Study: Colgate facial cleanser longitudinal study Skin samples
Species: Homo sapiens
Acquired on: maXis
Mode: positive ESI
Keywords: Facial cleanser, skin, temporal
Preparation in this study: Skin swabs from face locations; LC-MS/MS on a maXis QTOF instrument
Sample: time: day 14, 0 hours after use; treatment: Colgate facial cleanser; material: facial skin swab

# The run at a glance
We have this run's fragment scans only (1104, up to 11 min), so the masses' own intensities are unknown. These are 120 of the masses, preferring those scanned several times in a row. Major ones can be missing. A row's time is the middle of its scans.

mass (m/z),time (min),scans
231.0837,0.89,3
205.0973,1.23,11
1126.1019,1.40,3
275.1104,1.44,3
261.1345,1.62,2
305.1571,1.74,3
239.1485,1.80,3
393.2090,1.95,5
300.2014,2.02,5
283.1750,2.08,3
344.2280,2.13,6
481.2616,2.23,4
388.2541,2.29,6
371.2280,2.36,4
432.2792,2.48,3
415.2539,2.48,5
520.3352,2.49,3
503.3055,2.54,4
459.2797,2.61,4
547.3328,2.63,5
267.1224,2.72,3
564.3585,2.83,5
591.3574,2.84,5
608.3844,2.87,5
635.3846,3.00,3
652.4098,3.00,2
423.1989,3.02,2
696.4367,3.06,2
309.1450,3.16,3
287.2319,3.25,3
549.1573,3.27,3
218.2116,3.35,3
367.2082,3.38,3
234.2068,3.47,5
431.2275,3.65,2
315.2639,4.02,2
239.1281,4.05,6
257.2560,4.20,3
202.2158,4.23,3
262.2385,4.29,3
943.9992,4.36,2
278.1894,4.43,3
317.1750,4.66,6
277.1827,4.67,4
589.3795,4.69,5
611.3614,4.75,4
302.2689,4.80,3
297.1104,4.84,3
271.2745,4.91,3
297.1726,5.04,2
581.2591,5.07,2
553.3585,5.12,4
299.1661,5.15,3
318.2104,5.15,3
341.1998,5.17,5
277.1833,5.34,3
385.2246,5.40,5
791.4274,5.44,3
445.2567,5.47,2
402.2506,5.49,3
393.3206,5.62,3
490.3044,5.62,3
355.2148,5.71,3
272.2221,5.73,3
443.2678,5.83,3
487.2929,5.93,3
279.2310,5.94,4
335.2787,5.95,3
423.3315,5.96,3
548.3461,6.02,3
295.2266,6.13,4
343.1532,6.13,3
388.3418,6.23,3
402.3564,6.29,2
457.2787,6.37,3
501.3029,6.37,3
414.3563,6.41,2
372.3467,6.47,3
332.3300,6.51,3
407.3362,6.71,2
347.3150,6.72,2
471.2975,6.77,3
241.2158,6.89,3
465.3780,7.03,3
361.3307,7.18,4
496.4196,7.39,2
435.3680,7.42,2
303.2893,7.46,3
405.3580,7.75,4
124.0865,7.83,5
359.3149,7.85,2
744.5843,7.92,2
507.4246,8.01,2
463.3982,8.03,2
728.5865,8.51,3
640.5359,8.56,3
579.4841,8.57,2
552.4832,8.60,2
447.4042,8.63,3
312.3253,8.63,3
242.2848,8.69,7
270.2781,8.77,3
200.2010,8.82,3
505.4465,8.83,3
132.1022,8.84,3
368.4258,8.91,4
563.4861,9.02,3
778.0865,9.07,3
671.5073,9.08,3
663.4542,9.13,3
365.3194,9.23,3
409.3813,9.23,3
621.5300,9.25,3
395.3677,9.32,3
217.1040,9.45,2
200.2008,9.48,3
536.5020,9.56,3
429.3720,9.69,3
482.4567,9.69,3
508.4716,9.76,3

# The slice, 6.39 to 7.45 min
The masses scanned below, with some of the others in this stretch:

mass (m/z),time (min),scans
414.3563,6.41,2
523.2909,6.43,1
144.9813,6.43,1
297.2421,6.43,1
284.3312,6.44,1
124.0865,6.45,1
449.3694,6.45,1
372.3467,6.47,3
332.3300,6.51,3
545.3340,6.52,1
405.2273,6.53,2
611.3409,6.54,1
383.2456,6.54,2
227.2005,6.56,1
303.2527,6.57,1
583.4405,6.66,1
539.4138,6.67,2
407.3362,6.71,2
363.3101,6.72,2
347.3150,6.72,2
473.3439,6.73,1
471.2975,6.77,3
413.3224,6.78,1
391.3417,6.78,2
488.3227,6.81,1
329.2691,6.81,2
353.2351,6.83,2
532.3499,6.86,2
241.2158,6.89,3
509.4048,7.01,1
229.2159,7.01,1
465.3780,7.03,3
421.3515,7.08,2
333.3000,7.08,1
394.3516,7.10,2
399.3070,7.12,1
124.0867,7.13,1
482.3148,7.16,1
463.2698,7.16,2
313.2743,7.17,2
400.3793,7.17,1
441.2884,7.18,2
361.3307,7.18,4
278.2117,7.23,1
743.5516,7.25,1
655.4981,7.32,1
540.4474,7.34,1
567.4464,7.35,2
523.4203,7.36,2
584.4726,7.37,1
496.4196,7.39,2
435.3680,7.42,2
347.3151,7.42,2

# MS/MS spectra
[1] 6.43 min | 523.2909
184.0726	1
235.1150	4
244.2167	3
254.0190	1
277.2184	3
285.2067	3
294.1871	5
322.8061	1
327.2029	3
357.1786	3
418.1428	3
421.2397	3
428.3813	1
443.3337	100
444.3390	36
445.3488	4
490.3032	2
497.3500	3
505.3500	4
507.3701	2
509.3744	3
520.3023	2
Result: Precursor loses SO3 to 443.3337. Likely formula C23H48O9S ([M+Na]+, ion C23H48NaO9S+). A better scan would help confirm this. (p = 0.81).
Chance of each structure for C23H48O9S [M+Na]+:
  CCCCCCCCCCCCCOCCOCCOCCOCCOCCOS(=O)(=O)O: 0.50
  none of these: 0.50

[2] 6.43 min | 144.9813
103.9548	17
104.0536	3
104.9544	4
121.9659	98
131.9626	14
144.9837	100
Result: Reads as inorganic or metal-containing ion. (p = 0.80)

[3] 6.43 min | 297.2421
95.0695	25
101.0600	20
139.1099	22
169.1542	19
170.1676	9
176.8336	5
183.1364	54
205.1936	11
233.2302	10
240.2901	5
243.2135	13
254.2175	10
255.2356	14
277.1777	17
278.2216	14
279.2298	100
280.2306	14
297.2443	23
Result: Likely formula C18H32O3 ([M+H]+, ion C18H33O3+). (p = 0.88)

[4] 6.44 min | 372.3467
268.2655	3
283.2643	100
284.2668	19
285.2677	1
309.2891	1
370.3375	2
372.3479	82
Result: Likely 2-hexadecanoyloxyethyl-(2-hydroxyethyl)-dimethylazanium, CCCCCCCCCCCCCCCC(=O)OCC[N+](C)(C)CCO or a close isomer (C22H46NO3, [M]+). (p = 0.82)

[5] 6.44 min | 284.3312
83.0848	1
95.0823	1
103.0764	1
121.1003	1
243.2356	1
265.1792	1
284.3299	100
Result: Ion formula probably C19H42N+. A better scan would help confirm this.

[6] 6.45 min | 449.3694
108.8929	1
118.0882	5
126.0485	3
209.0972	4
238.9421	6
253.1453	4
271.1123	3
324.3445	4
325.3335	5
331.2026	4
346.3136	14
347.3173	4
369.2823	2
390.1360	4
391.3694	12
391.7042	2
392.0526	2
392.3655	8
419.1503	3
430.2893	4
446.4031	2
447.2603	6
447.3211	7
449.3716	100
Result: The ion is C25H50N2NaO3+. This ion alone may not settle the call.

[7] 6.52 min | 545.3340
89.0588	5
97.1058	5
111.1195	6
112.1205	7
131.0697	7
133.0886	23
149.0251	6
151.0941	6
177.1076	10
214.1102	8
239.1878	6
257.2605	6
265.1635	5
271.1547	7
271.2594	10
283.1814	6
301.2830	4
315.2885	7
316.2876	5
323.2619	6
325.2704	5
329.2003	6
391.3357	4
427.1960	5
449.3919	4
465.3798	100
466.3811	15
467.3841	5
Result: Precursor loses SO3 to 465.3798. Tentatively CCCCCCCCCCCCCOCCOCCOCCOCCOCCOCCOS(=O)(=O)O or a related isomer (C25H52O10S, [M+H]+). (p = 0.54) Likely class: Organic sulfuric acids and derivatives. A better scan would help confirm this.

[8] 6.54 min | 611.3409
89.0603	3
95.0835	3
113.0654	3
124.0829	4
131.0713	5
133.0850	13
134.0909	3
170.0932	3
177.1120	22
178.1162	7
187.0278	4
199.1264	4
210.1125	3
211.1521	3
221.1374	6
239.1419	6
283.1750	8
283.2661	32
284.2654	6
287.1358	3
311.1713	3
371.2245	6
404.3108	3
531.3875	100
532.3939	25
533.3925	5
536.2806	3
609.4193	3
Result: Precursor loses SO3 to 531.3875. Tentatively CCCCCCCCCCCCCOCCOCCOCCOCCOCCOCCOCCOS(=O)(=O)O or a related isomer (C27H56O11S, [M+Na]+). A better scan would help confirm this. (p = 0.51)

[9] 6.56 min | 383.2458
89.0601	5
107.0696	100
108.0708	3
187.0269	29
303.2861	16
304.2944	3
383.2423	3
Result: Likely 2-(2-tetradecoxyethoxy)ethyl hydrogen sulfate, CCCCCCCCCCCCCCOCCOCCOS(=O)(=O)O or a close isomer (C18H38O6S, [M+H]+). (p = 0.75) Likely class: Organic sulfuric acids and derivatives.

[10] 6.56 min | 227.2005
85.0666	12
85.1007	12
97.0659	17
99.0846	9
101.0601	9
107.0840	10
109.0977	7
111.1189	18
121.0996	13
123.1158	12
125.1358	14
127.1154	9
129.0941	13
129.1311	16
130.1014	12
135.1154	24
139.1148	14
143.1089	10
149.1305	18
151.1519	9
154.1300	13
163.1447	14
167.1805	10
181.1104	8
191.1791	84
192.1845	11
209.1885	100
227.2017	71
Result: Precursor loses 2 H2O to 191.1791, C2H4O2 to 167.1805. Likely formula C14H26O2 ([M+H]+, ion C14H27O2+). A better scan would help confirm this. (p = 0.83).
Chance of each structure for C14H26O2 [M+H]+:
  delta-Tetradecalactone, CCCCCCCCCC1CCCC(=O)O1: 0.17
  none of these: 0.83

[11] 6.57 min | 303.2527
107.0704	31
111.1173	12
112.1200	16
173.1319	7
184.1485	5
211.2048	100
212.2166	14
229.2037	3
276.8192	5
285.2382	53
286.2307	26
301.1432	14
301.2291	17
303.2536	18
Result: A weak lead: MG 14:0, C17H34O4, [M+H]+. (p = 0.63)

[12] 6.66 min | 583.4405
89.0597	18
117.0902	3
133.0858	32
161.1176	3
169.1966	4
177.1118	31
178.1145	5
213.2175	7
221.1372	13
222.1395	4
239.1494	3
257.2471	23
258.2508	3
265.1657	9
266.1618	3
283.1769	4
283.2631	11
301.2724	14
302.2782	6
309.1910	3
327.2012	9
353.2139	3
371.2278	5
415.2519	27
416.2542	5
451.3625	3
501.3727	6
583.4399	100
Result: Tentatively Polidocanol, CCCCCCCCCCCCOCCOCCOCCOCCOCCOCCOCCOCCOCCO or a related isomer (C30H62O10, [M+H]+). (p = 0.57) Likely class: Organooxygen compounds.

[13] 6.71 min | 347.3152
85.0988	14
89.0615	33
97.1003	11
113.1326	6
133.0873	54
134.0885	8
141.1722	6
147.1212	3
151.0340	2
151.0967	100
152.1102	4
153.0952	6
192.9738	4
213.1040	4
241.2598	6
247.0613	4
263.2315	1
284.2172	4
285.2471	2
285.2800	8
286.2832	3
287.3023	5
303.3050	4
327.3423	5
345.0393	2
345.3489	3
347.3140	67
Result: Likely formula C20H42O4 ([M+H]+, ion C20H43O4+). A better scan would help confirm this. (p = 0.90).
Chance of each structure for C20H42O4 [M+H]+:
  2-[2-(2-tetradecoxyethoxy)ethoxy]ethanol, CCCCCCCCCCCCCCOCCOCCOCCO: 0.31
  2-[2-(2-tetradecan-7-yloxyethoxy)ethoxy]ethanol, CCCCCCCC(CCCCCC)OCCOCCOCCO: 0.03
  none of these: 0.66

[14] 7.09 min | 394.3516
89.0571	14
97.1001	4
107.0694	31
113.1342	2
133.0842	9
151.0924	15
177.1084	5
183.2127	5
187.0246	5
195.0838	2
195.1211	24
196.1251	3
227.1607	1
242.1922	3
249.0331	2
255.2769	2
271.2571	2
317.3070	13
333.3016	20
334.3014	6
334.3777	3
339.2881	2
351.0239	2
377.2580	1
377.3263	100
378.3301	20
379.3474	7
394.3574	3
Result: Likely formula C21H44O5 ([M+NH4]+, ion C21H48NO5+). (p = 0.95). Likely class: Organooxygen compounds.
Chance of each structure for C21H44O5 [M+NH4]+:
  2-[2-[2-(2-tridecoxyethoxy)ethoxy]ethoxy]ethanol, CCCCCCCCCCCCCOCCOCCOCCOCCO: 0.24
  2-[2-[2-[2-(11-methyldodecoxy)ethoxy]ethoxy]ethoxy]ethanol, CC(C)CCCCCCCCCCOCCOCCOCCOCCO: 0.10
  CCCCCCCCCC(C)CCOCCOCCOCCOCCO (in silico): 0.03
  none of these: 0.63

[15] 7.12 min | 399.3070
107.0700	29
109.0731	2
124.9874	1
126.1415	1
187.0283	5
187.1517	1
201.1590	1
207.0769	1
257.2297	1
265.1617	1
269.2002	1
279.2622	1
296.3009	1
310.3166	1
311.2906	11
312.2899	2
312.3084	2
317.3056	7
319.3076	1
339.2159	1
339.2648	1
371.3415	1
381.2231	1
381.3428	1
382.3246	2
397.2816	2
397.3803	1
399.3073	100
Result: Elutes with scan 14, and together they fit one molecule, C21H44O5, as [M+NH4]+ there and [M+Na]+ here. The ion is then C21H44NaO5+.

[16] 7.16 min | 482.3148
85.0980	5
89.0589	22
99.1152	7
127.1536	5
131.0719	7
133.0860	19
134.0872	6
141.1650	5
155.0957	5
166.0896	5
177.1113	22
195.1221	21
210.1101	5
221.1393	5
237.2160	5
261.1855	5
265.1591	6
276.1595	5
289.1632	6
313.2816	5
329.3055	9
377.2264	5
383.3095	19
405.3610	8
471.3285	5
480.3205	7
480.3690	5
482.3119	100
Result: The ion is C23H48NO7S+. This ion alone may not settle the call. (p = 0.95)

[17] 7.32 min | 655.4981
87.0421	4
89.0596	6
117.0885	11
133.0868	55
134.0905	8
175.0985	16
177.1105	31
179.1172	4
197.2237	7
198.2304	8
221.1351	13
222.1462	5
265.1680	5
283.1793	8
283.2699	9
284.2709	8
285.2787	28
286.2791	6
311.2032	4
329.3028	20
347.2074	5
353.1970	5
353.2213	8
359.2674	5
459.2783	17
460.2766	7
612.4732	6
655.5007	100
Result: Fragment formulas: 177.1105 C8H17O4+, 133.0868 C6H13O3+. Likely formula C34H70O11 ([M+H]+, ion C34H71O11+). (p = 0.79). Likely class: Organooxygen compounds.
Chance of each structure for C34H70O11 [M+H]+:
  CCCCCCCCCCCCCCOCCOCCOCCOCCOCCOCCOCCOCCOCCOCCO: 0.38
  none of these: 0.62

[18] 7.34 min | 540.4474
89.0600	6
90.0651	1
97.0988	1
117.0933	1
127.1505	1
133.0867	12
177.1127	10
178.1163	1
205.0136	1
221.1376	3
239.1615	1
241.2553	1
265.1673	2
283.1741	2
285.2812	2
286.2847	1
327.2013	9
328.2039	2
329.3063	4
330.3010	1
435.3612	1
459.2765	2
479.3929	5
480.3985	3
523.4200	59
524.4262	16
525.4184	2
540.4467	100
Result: Precursor loses NH3 to 523.4200. Tentatively CCCCCCCCCCCCCCOCCOCCOCCOCCOCCOCCOCCO or a related isomer (C28H58O8, [M+NH4]+). (p = 0.65)

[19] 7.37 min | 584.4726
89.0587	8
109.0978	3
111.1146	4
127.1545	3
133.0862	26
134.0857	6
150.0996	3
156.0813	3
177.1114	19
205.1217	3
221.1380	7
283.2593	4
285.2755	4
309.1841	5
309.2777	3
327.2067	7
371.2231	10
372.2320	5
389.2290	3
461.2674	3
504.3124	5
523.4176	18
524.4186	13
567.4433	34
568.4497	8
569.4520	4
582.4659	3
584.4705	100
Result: Precursor loses NH3 to 567.4433. Fragments: 567.4433 C30H63O9+, 523.4176 C28H59O8+, 177.1114 C8H17O4+, 133.0862 C6H13O3+. Ion formula probably C30H66NO9+. (p = 0.75) Likely class: Organooxygen compounds.

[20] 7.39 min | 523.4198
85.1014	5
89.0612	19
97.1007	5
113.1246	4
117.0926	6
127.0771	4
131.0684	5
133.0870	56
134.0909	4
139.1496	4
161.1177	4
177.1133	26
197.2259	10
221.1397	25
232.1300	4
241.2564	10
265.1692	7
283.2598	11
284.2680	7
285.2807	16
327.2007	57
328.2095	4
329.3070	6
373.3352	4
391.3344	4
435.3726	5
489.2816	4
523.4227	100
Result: Appears at about the same time as scan 18, and together they fit one molecule, C28H58O8, as [M+NH4]+ there and [M+H]+ here. So this ion is probably C28H59O8+.
Chance of each structure for C28H58O8 [M+H]+:
  CCCCCCCCCCCCCCOCCOCCOCCOCCOCCOCCOCCO: 0.38
  CCCCCCCCOCCOCCOCCOCCOCCOCCOCCOCCCCCC: 0.05
  CC(C)(C)OCCCCCCCCCCCCOCCOCCOCCOCCOCCOCCO: 0.04
  none of these: 0.53

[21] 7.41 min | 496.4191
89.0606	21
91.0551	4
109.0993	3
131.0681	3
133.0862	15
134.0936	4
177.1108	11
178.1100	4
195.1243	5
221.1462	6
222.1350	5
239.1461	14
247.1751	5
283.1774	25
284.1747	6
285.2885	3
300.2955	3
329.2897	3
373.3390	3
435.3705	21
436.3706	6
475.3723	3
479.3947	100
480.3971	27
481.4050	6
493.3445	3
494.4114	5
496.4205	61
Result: Precursor loses NH3 to 479.3947. Tentatively 3,6,9,12,15,18-Hexaoxadotriacontan-1-ol, CCCCCCCCCCCCCCOCCOCCOCCOCCOCCOCCO or a related isomer (C26H54O7, [M+NH4]+). (p = 0.63)

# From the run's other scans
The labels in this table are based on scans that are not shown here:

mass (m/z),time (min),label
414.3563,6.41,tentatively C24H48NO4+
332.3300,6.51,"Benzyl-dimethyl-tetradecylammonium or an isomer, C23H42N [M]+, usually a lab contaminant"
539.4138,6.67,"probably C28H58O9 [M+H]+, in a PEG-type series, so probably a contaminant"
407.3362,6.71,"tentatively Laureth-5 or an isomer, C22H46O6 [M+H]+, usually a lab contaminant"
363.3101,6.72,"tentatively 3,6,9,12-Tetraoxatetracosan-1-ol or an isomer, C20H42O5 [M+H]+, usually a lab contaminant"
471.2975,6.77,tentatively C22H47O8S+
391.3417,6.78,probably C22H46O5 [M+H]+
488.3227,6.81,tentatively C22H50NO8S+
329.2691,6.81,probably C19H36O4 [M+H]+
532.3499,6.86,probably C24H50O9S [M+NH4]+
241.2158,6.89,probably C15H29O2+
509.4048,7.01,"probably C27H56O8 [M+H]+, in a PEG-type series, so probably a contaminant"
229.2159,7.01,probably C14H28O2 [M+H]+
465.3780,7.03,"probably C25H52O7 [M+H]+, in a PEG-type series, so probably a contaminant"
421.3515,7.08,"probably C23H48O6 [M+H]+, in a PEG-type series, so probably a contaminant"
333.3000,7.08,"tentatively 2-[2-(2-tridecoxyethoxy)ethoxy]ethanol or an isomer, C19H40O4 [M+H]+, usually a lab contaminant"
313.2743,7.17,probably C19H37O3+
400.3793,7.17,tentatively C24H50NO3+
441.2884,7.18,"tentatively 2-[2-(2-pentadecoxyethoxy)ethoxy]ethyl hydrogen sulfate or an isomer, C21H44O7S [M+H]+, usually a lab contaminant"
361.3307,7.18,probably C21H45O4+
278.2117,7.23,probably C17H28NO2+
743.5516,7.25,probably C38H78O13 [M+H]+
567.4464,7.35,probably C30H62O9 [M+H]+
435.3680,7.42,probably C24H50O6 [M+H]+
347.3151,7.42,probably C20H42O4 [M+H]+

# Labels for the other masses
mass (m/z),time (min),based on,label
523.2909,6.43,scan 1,probably C23H48O9S [M+Na]+
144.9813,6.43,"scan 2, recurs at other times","probably an inorganic or metal-containing ion (perhaps background, or a peak's tail)"
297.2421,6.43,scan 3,probably C18H32O3 [M+H]+
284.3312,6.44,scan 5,tentatively C19H42N+
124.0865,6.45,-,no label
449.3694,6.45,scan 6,probably C25H50N2NaO3+
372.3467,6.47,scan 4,"likely 2-hexadecanoyloxyethyl-(2-hydroxyethyl)-dimethylazanium or an isomer, C22H46NO3 [M]+"
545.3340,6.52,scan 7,"tentatively CCCCCCCCCCCCCOCCOCCOCCOCCOCCOCCOS(=O)(=O)O or an isomer, C25H52O10S [M+H]+, usually a lab contaminant"
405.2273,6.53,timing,"probably [M+Na]+ of the molecule that gives 383.2456 (C18H38O6S), usually a lab contaminant"
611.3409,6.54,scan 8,"tentatively CCCCCCCCCCCCCOCCOCCOCCOCCOCCOCCOCCOS(=O)(=O)O or an isomer, C27H56O11S [M+Na]+, usually a lab contaminant"
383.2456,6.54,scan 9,"likely 2-(2-tetradecoxyethoxy)ethyl hydrogen sulfate or an isomer, C18H38O6S [M+H]+, usually a lab contaminant"
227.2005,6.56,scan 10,probably C14H26O2 [M+H]+
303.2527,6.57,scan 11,"tentatively MG 14:0, C17H34O4 [M+H]+"
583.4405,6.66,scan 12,"tentatively Polidocanol or an isomer, C30H62O10 [M+H]+, usually a lab contaminant"
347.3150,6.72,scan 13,probably C20H42O4 [M+H]+
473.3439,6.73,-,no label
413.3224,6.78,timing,probably [M+Na]+ of the molecule that gives 391.3417 (C22H46O5)
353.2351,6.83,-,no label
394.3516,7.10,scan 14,probably C21H44O5 [M+NH4]+
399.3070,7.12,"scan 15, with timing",probably [M+Na]+ of the molecule that gives 394.3516 (C21H44O5)
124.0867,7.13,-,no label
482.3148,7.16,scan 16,probably C23H48NO7S+
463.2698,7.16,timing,"probably [M+Na]+ of the molecule that gives 441.2884 (C21H44O7S), usually a lab contaminant"
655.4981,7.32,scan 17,probably C34H70O11 [M+H]+
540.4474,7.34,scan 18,"tentatively CCCCCCCCCCCCCCOCCOCCOCCOCCOCCOCCOCCO or an isomer, C28H58O8 [M+NH4]+, usually a lab contaminant"
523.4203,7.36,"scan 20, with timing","probably [M+H]+ of the molecule that gives 540.4474 (tentatively CCCCCCCCCCCCCCOCCOCCOCCOCCOCCOCCOCCO or an isomer), usually a lab contaminant"
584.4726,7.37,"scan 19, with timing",probably [M+NH4]+ of the molecule that gives 567.4464 (C30H62O9)
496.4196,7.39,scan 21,"tentatively 3,6,9,12,15,18-Hexaoxadotriacontan-1-ol or an isomer, C26H54O7 [M+NH4]+, usually a lab contaminant"

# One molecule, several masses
- At 6.54 min, 2 masses probably come from one molecule, likely 2-(2-tetradecoxyethoxy)ethyl hydrogen sulfate or an isomer (C18H38O6S), usually a lab contaminant: 383.2456 [M+H]+ and 405.2273 [M+Na]+.
- At 6.78 min, 2 masses probably come from one molecule, C22H46O5: 391.3417 [M+H]+ and 413.3224 [M+Na]+.
- At 7.10 min, 2 masses probably come from one molecule, C21H44O5: 394.3516 [M+NH4]+ and 399.3070 [M+Na]+.
- At 7.18 min, 2 masses probably come from one molecule, tentatively 2-[2-(2-pentadecoxyethoxy)ethoxy]ethyl hydrogen sulfate or an isomer (C21H44O7S), usually a lab contaminant: 441.2884 [M+H]+ and 463.2698 [M+Na]+.
- At 7.34 min, 2 masses probably come from one molecule, tentatively CCCCCCCCCCCCCCOCCOCCOCCOCCOCCOCCOCCO or an isomer (C28H58O8), usually a lab contaminant: 540.4474 [M+NH4]+ and 523.4203 [M+H]+.
- At 7.35 min, 2 masses probably come from one molecule, C30H62O9: 567.4464 [M+H]+ and 584.4726 [M+NH4]+.